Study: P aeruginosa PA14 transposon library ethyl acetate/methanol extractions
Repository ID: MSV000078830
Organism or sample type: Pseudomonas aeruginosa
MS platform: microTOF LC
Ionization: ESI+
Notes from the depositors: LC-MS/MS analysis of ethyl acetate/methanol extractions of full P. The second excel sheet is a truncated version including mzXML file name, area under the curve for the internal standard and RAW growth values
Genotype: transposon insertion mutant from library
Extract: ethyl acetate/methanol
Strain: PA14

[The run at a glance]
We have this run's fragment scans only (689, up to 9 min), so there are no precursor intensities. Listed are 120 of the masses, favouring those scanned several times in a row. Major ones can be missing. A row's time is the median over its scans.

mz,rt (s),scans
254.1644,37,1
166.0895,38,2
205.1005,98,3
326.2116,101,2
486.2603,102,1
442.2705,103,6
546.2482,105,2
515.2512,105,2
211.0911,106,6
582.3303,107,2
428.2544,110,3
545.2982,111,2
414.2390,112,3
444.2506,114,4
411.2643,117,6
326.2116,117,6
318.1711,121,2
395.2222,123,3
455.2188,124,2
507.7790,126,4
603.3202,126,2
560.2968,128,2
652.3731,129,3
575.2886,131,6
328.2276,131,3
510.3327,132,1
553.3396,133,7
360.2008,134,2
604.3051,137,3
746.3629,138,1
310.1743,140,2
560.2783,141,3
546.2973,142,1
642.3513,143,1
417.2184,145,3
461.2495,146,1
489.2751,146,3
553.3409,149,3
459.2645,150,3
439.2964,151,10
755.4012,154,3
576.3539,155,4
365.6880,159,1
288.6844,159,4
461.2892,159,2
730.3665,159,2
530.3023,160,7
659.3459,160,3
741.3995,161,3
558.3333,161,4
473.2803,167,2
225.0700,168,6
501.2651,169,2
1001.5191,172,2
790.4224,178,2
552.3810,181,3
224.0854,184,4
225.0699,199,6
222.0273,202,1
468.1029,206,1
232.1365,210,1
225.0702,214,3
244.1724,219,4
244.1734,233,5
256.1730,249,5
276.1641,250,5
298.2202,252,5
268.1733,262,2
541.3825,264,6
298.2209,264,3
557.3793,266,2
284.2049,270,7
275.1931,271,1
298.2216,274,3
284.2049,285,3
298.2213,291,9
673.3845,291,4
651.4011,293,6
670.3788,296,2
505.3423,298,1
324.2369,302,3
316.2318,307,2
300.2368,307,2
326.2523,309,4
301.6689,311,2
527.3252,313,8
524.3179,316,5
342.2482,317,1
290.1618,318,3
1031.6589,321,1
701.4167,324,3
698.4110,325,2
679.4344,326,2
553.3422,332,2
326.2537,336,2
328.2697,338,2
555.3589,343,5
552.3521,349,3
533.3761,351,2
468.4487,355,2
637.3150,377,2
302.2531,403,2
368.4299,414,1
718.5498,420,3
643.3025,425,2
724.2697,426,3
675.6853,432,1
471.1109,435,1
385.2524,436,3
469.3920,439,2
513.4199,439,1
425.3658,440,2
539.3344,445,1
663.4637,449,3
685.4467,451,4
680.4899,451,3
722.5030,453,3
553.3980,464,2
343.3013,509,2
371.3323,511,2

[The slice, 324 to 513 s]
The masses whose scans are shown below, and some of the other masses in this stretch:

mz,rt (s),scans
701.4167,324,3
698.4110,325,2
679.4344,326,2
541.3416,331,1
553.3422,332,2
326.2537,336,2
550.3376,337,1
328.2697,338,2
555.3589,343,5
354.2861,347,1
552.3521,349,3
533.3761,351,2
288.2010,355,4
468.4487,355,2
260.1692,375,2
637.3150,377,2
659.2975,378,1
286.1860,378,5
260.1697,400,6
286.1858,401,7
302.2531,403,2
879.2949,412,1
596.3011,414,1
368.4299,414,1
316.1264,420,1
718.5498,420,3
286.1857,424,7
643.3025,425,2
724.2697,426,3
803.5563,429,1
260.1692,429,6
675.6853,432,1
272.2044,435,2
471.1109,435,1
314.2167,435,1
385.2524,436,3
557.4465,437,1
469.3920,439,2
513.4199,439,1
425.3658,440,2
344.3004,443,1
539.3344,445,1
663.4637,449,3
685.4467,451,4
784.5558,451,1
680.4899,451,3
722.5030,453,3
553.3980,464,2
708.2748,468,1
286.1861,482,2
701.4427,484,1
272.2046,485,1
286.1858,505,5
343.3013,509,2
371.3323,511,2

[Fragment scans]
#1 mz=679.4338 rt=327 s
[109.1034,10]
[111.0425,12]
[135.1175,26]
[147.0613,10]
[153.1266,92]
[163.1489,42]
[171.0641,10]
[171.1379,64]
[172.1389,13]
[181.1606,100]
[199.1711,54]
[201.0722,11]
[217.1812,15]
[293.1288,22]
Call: Tentatively CCCCCCCCCC(CC(=O)OC(CCCCCCC)CC(=O)O)OC1OC(C)C(O)C(O)C1OC1OC(C)C(O)C(O)C1O or a related isomer (C34H62O13, [M+H]+). Estimated probability 0.52.
Peak formulas, by exact mass:
  111.0425: C6H7O2+
  135.1175: C10H15+
  153.1266: C10H17O+
  163.1489: C12H19+
  171.0641: C8H11O4+
  171.1379: C10H19O2+
  181.1606: C12H21O+
  199.1711: C12H23O2+
  201.0722: C16H9+
  217.1812: C12H25O3+
Structure candidates for C34H62O13 [M+H]+, most likely first:
  CCCCCCCCCC(CC(=O)OC(CCCCCCC)CC(=O)O)OC1OC(C)C(O)C(O)C1OC1OC(C)C(O)C(O)C1O (0.17)
  CCCCCCCCCC(CC(=O)O)OC(=O)CC(CCCCCCC)OC1OC(C)C(O)C(O)C1OC1OC(C)C(O)C(O)C1O (0.14)
  something else (0.69)

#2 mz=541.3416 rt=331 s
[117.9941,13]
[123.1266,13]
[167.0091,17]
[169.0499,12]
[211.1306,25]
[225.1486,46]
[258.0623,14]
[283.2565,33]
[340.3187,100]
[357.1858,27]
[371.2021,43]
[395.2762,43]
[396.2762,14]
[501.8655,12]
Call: Ion C27H50NaO9+, likely [M+Na]+ of C27H50O9; structure open. A better scan would help confirm this. Estimated probability 0.86.
Peak formulas, by exact mass:
  169.0499: C8H9O4+
  357.1858: C16H30NaO7+
  395.2762: C21H40NaO5+
Structure candidates for C27H50O9 [M+Na]+, most likely first:
  CCCCCCCCC(CC(=O)OC(CCCCCCC)CC(=O)O)OC1OC(C)C(O)C(O)C1O (0.05)
  CCCCCCCCC(CC(=O)O)OC(=O)CC(CCCCCCC)OC1OC(C)C(O)C(O)C1O (in silico) (0.05)
  something else (0.90)

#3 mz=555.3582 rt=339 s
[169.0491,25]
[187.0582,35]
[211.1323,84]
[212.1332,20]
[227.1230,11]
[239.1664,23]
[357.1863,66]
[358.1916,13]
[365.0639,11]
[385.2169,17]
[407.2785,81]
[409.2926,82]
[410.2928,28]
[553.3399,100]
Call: Ion C28H52NaO9+, likely [M+Na]+ of C28H52O9; structure open. A better scan would help confirm this. Estimated probability 0.71.
Peak formulas, by exact mass:
  169.0491: C8H9O4+
  227.1230: C10H20NaO4+
  239.1664: C14H23O3+
  357.1863: C16H30NaO7+
  385.2169: C18H34NaO7+
  407.2785: C22H40NaO5+
  409.2926: C22H42NaO5+
Structure candidates for C28H52O9 [M+Na]+, most likely first:
  CCCCCCCCCC(CC(=O)O)OC(=O)CC(CCCCCCC)OC1OC(C)C(O)C(O)C1O (0.26)
  CCCCCCCCCC(CC(=O)OC(CCCCCCC)CC(=O)O)OC1OC(C)C(O)C(O)C1O (0.09)
  something else (0.65)

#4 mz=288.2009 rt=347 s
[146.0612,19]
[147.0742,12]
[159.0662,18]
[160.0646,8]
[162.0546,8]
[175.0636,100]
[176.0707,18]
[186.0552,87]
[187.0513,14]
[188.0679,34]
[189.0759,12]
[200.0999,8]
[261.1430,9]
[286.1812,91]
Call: Reads as calcium adduct ion (CaC17H30N+). Estimated probability 0.56.

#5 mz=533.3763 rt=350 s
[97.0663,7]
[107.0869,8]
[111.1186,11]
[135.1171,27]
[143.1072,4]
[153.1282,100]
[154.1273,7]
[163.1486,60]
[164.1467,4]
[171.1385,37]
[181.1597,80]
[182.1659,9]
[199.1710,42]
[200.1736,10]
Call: Tentatively CCCCCCCCCC(CC(=O)OC(CCCCCCC)CC(=O)O)OC1OC(C)C(O)C(O)C1O or a related isomer (C28H52O9, [M+H]+). Estimated probability 0.52.
Peak formulas, by exact mass:
  97.0663: C6H9O+
  107.0869: C8H11+
  111.1186: C8H15+
  135.1171: C10H15+
  153.1282: C10H17O+
  163.1486: C12H19+
  171.1385: C10H19O2+
  181.1597: C12H21O+
  199.1710: C12H23O2+
Structure candidates for C28H52O9 [M+H]+, most likely first:
  CCCCCCCCCC(CC(=O)OC(CCCCCCC)CC(=O)O)OC1OC(C)C(O)C(O)C1O (0.26)
  CCCCCCCCCC(CC(=O)O)OC(=O)CC(CCCCCCC)OC1OC(C)C(O)C(O)C1O (0.18)
  something else (0.56)

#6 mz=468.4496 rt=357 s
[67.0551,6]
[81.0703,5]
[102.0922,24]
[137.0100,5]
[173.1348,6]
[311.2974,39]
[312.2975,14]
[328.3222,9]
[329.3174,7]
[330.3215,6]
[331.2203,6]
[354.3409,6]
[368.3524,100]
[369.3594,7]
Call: Tentatively CCCCCCCCCCCCCCCCCC(=O)OCCN1C(C)(C)CC(O)CC1(C)C or a related isomer (C29H57NO3, [M+H]+). Estimated probability 0.68.
Peak formulas, by exact mass:
  67.0551: C5H7+
  81.0703: C6H9+
  102.0922: C5H12NO+
  311.2974: C20H39O2+
  328.3222: C20H42NO2+
  368.3524: C23H46NO2+

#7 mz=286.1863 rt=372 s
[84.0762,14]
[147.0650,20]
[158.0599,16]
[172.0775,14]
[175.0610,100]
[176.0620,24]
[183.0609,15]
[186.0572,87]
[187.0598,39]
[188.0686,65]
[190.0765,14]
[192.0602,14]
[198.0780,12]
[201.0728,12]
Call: Reads as calcium adduct ion (CaC17H28N+). Estimated probability 0.81.

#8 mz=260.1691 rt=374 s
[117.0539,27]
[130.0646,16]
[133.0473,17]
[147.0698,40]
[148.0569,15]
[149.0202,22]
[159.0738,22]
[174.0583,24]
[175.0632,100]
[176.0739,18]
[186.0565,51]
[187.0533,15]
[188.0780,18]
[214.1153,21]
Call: Reads as calcium adduct ion (CaC15H26N+). A better scan would help confirm this. Estimated probability 0.73.

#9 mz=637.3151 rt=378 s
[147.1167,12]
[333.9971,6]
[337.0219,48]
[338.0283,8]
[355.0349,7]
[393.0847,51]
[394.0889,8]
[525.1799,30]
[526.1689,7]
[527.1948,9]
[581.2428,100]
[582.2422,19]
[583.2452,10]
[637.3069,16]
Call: Best ion formula, uncertain: C33H51O8P2+. Estimated probability 0.58.
Peak formulas, by exact mass:
  147.1167: C11H15+
  393.0847: C15H23O8P2+
  525.1799: C25H35O8P2+
  527.1948: C25H37O8P2+
  581.2428: C29H43O8P2+ (C4H8 lost)
  637.3069: C33H51O8P2+ (precursor)
Structure candidates for C33H50O8P2 [M+H]+, most likely first:
  CC(C)(C)c1ccc(OP2(=O)OCC3(CO2)COP(=O)(Oc2ccc(C(C)(C)C)cc2C(C)(C)C)OC3)c(C(C)(C)C)c1 (0.47)
  something else (0.53)

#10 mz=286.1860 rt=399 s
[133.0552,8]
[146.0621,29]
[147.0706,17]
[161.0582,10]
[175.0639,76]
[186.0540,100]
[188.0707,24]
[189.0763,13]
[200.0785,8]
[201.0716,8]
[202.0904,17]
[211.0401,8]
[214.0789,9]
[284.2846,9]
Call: Reads as calcium adduct ion (CaC15H29NNa+). Estimated probability 0.79.

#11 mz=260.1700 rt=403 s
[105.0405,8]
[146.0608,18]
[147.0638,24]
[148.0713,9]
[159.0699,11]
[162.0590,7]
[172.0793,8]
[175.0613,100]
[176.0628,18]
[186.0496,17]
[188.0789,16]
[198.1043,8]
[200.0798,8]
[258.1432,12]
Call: Reads as calcium adduct ion (CaC15H26N+). A better scan would help confirm this. Estimated probability 0.71.

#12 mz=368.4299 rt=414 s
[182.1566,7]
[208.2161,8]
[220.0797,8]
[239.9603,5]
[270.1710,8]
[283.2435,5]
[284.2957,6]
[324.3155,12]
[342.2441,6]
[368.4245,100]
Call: Best ion formula, uncertain: C25H54N+. A better scan would help confirm this.

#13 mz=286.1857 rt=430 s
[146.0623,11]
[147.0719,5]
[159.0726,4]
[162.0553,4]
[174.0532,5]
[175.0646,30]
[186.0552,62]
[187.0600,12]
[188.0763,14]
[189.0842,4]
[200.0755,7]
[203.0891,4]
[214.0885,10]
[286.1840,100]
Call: Reads as calcium adduct ion (CaC17H28N+). Estimated probability 0.81.

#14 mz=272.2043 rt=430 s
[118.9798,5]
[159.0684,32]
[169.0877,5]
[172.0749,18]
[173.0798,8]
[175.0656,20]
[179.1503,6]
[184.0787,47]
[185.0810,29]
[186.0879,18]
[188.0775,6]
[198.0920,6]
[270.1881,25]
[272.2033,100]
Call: Ion C18H26NO+, likely [M+H]+ of C18H25NO; structure open.

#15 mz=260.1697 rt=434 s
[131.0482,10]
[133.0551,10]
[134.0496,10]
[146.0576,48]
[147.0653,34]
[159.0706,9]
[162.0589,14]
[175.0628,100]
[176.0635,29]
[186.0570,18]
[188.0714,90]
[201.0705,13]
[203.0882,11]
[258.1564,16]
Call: Reads as calcium adduct ion (CaC15H26N+). A better scan would help confirm this. Estimated probability 0.71.

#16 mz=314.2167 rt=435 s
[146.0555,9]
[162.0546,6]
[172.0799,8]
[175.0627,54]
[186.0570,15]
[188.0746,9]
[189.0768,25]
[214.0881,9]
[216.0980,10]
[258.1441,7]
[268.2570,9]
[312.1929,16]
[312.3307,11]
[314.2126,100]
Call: Reads as metal adduct ion. A better scan would help confirm this. Estimated probability 0.65.

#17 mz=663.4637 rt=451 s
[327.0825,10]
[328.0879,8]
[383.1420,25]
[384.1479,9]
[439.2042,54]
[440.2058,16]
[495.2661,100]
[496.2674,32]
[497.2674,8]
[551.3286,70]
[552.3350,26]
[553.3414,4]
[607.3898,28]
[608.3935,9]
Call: [M+H]+ of C42H63O4P, probably Tris(2,4-di-tert-butylphenyl)phosphate, CC(C)(C)c1ccc(OP(=O)(Oc2ccc(C(C)(C)C)cc2C(C)(C)C)Oc2ccc(C(C)(C)C)cc2C(C)(C)C)c(C(C)(C)C)c1. Estimated probability 0.84. Likely class: Organic phosphoric acids and derivatives.
Peak formulas, by exact mass:
  383.1420: C22H24O4P+
  439.2042: C26H32O4P+
  495.2661: C30H40O4P+
  551.3286: C34H48O4P+
  607.3898: C38H56O4P+ (C4H8 lost)
Structure candidates for C42H63O4P [M+H]+, most likely first:
  Tris(2,4-di-tert-butylphenyl)phosphate, CC(C)(C)c1ccc(OP(=O)(Oc2ccc(C(C)(C)C)cc2C(C)(C)C)Oc2ccc(C(C)(C)C)cc2C(C)(C)C)c(C(C)(C)C)c1 (0.84)
  something else (0.16)

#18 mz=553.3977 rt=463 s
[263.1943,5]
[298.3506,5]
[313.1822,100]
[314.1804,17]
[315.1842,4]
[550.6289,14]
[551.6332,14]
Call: Likely CCCCCCCCCCCCOC(=O)CCSCCC(=O)OCCCCCCC(O)CCCCC or a close isomer (C30H58O5S, [M+Na]+). Another ion of the same compound would help confirm this. Estimated probability 0.79.

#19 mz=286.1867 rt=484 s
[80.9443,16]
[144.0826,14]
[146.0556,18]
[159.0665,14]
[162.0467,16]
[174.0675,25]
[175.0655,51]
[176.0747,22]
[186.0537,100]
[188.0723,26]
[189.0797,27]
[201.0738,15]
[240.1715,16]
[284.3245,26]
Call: Reads as calcium adduct ion (CaC17H28N+). A better scan would help confirm this. Estimated probability 0.63.

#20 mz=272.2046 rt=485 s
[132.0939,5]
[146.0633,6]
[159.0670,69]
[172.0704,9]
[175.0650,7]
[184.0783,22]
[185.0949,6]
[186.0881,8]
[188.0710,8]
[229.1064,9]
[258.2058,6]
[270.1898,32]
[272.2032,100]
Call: Best ion formula, uncertain: C18H26NO+. A better scan would help confirm this.

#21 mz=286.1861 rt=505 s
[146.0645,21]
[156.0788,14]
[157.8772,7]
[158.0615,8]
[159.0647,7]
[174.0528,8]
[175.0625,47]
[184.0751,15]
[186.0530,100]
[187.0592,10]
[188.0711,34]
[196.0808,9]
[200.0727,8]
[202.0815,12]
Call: Reads as calcium adduct ion (CaC15H29NNa+). Estimated probability 0.79.

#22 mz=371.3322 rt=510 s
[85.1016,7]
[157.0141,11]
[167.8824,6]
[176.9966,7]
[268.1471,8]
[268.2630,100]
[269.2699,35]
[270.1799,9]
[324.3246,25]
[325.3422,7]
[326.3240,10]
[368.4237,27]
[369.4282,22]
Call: Best ion formula, uncertain: C21H43N2O3+. Estimated probability 0.77.
Peak formulas, by exact mass:
  85.1016: C6H13+
  268.2630: C17H34NO+

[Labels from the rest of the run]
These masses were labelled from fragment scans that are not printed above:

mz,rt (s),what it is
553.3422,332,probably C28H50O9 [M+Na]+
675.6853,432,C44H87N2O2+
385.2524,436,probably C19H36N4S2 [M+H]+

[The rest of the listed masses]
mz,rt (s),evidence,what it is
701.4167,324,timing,probably [M+Na]+ of the molecule that gives 679.4344 (C34H62O13)
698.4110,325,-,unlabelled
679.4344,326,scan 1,"tentatively CCCCCCCCCC(CC(=O)OC(CCCCCCC)CC(=O)O)OC1OC(C)C(O)C(O)C1OC1OC(C)C(O)C(O)C1O or an isomer, C34H62O13 [M+H]+"
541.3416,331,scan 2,probably C27H50O9 [M+Na]+
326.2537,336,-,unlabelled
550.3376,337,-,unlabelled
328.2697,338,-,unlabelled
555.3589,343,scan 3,probably C28H52O9 [M+Na]+
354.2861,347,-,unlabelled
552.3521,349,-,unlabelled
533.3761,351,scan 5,"tentatively CCCCCCCCCC(CC(=O)OC(CCCCCCC)CC(=O)O)OC1OC(C)C(O)C(O)C1O or an isomer, C28H52O9 [M+H]+"
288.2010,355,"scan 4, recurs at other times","probably a calcium adduct ion (perhaps background, or a peak's tail)"
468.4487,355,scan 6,"tentatively CCCCCCCCCCCCCCCCCC(=O)OCCN1C(C)(C)CC(O)CC1(C)C or an isomer, C29H57NO3 [M+H]+, usually a lab contaminant"
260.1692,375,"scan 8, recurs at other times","probably a calcium adduct ion (perhaps background, or a peak's tail)"
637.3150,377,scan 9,tentatively C33H51O8P2+
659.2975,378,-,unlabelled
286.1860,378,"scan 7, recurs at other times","probably a calcium adduct ion (perhaps background, or a peak's tail)"
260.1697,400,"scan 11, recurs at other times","probably a calcium adduct ion (perhaps background, or a peak's tail)"
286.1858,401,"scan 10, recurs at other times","probably a calcium adduct ion (perhaps background, or a peak's tail)"
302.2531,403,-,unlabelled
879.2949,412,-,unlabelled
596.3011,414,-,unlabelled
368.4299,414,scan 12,tentatively C25H54N+
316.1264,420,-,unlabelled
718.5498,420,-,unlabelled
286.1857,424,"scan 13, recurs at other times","probably a calcium adduct ion (perhaps background, or a peak's tail)"
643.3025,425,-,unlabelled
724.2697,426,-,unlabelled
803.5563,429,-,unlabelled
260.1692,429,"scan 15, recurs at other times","probably a calcium adduct ion (perhaps background, or a peak's tail)"
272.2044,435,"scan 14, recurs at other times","probably C18H25NO [M+H]+ (perhaps background, or a peak's tail)"
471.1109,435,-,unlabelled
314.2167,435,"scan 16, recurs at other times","probably a metal adduct ion (perhaps background, or a peak's tail)"
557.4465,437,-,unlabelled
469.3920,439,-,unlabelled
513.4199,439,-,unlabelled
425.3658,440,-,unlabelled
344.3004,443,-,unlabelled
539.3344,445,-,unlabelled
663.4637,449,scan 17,"likely Tris(2,4-di-tert-butylphenyl)phosphate, C42H63O4P [M+H]+, usually a lab contaminant"
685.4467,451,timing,"probably [M+Na]+ of the molecule that gives 663.4637 (likely Tris(2,4-di-tert-butylphenyl)phosphate), usually a lab contaminant"
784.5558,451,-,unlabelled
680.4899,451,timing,"probably [M+NH4]+ of the molecule that gives 663.4637 (likely Tris(2,4-di-tert-butylphenyl)phosphate), usually a lab contaminant"
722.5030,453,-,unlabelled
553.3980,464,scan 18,"likely CCCCCCCCCCCCOC(=O)CCSCCC(=O)OCCCCCCC(O)CCCCC or an isomer, C30H58O5S [M+Na]+, usually a lab contaminant"
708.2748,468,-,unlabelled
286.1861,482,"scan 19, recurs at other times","probably a calcium adduct ion (perhaps background, or a peak's tail)"
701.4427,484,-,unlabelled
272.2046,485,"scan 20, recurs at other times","tentatively C18H26NO+ (perhaps background, or a peak's tail)"
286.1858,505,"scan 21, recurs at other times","probably a calcium adduct ion (perhaps background, or a peak's tail)"
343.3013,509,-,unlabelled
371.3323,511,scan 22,tentatively C21H43N2O3+

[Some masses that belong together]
- At 326 s, 2 masses probably come from one molecule, tentatively CCCCCCCCCC(CC(=O)OC(CCCCCCC)CC(=O)O)OC1OC(C)C(O)C(O)C1OC1OC(C)C(O)C(O)C1O or an isomer (C34H62O13): 679.4344 [M+H]+ and 701.4167 [M+Na]+.
- At 449 s, 3 masses probably come from one molecule, likely Tris(2,4-di-tert-butylphenyl)phosphate (C42H63O4P), usually a lab contaminant: 663.4637 [M+H]+, 685.4467 [M+Na]+ and 680.4899 [M+NH4]+.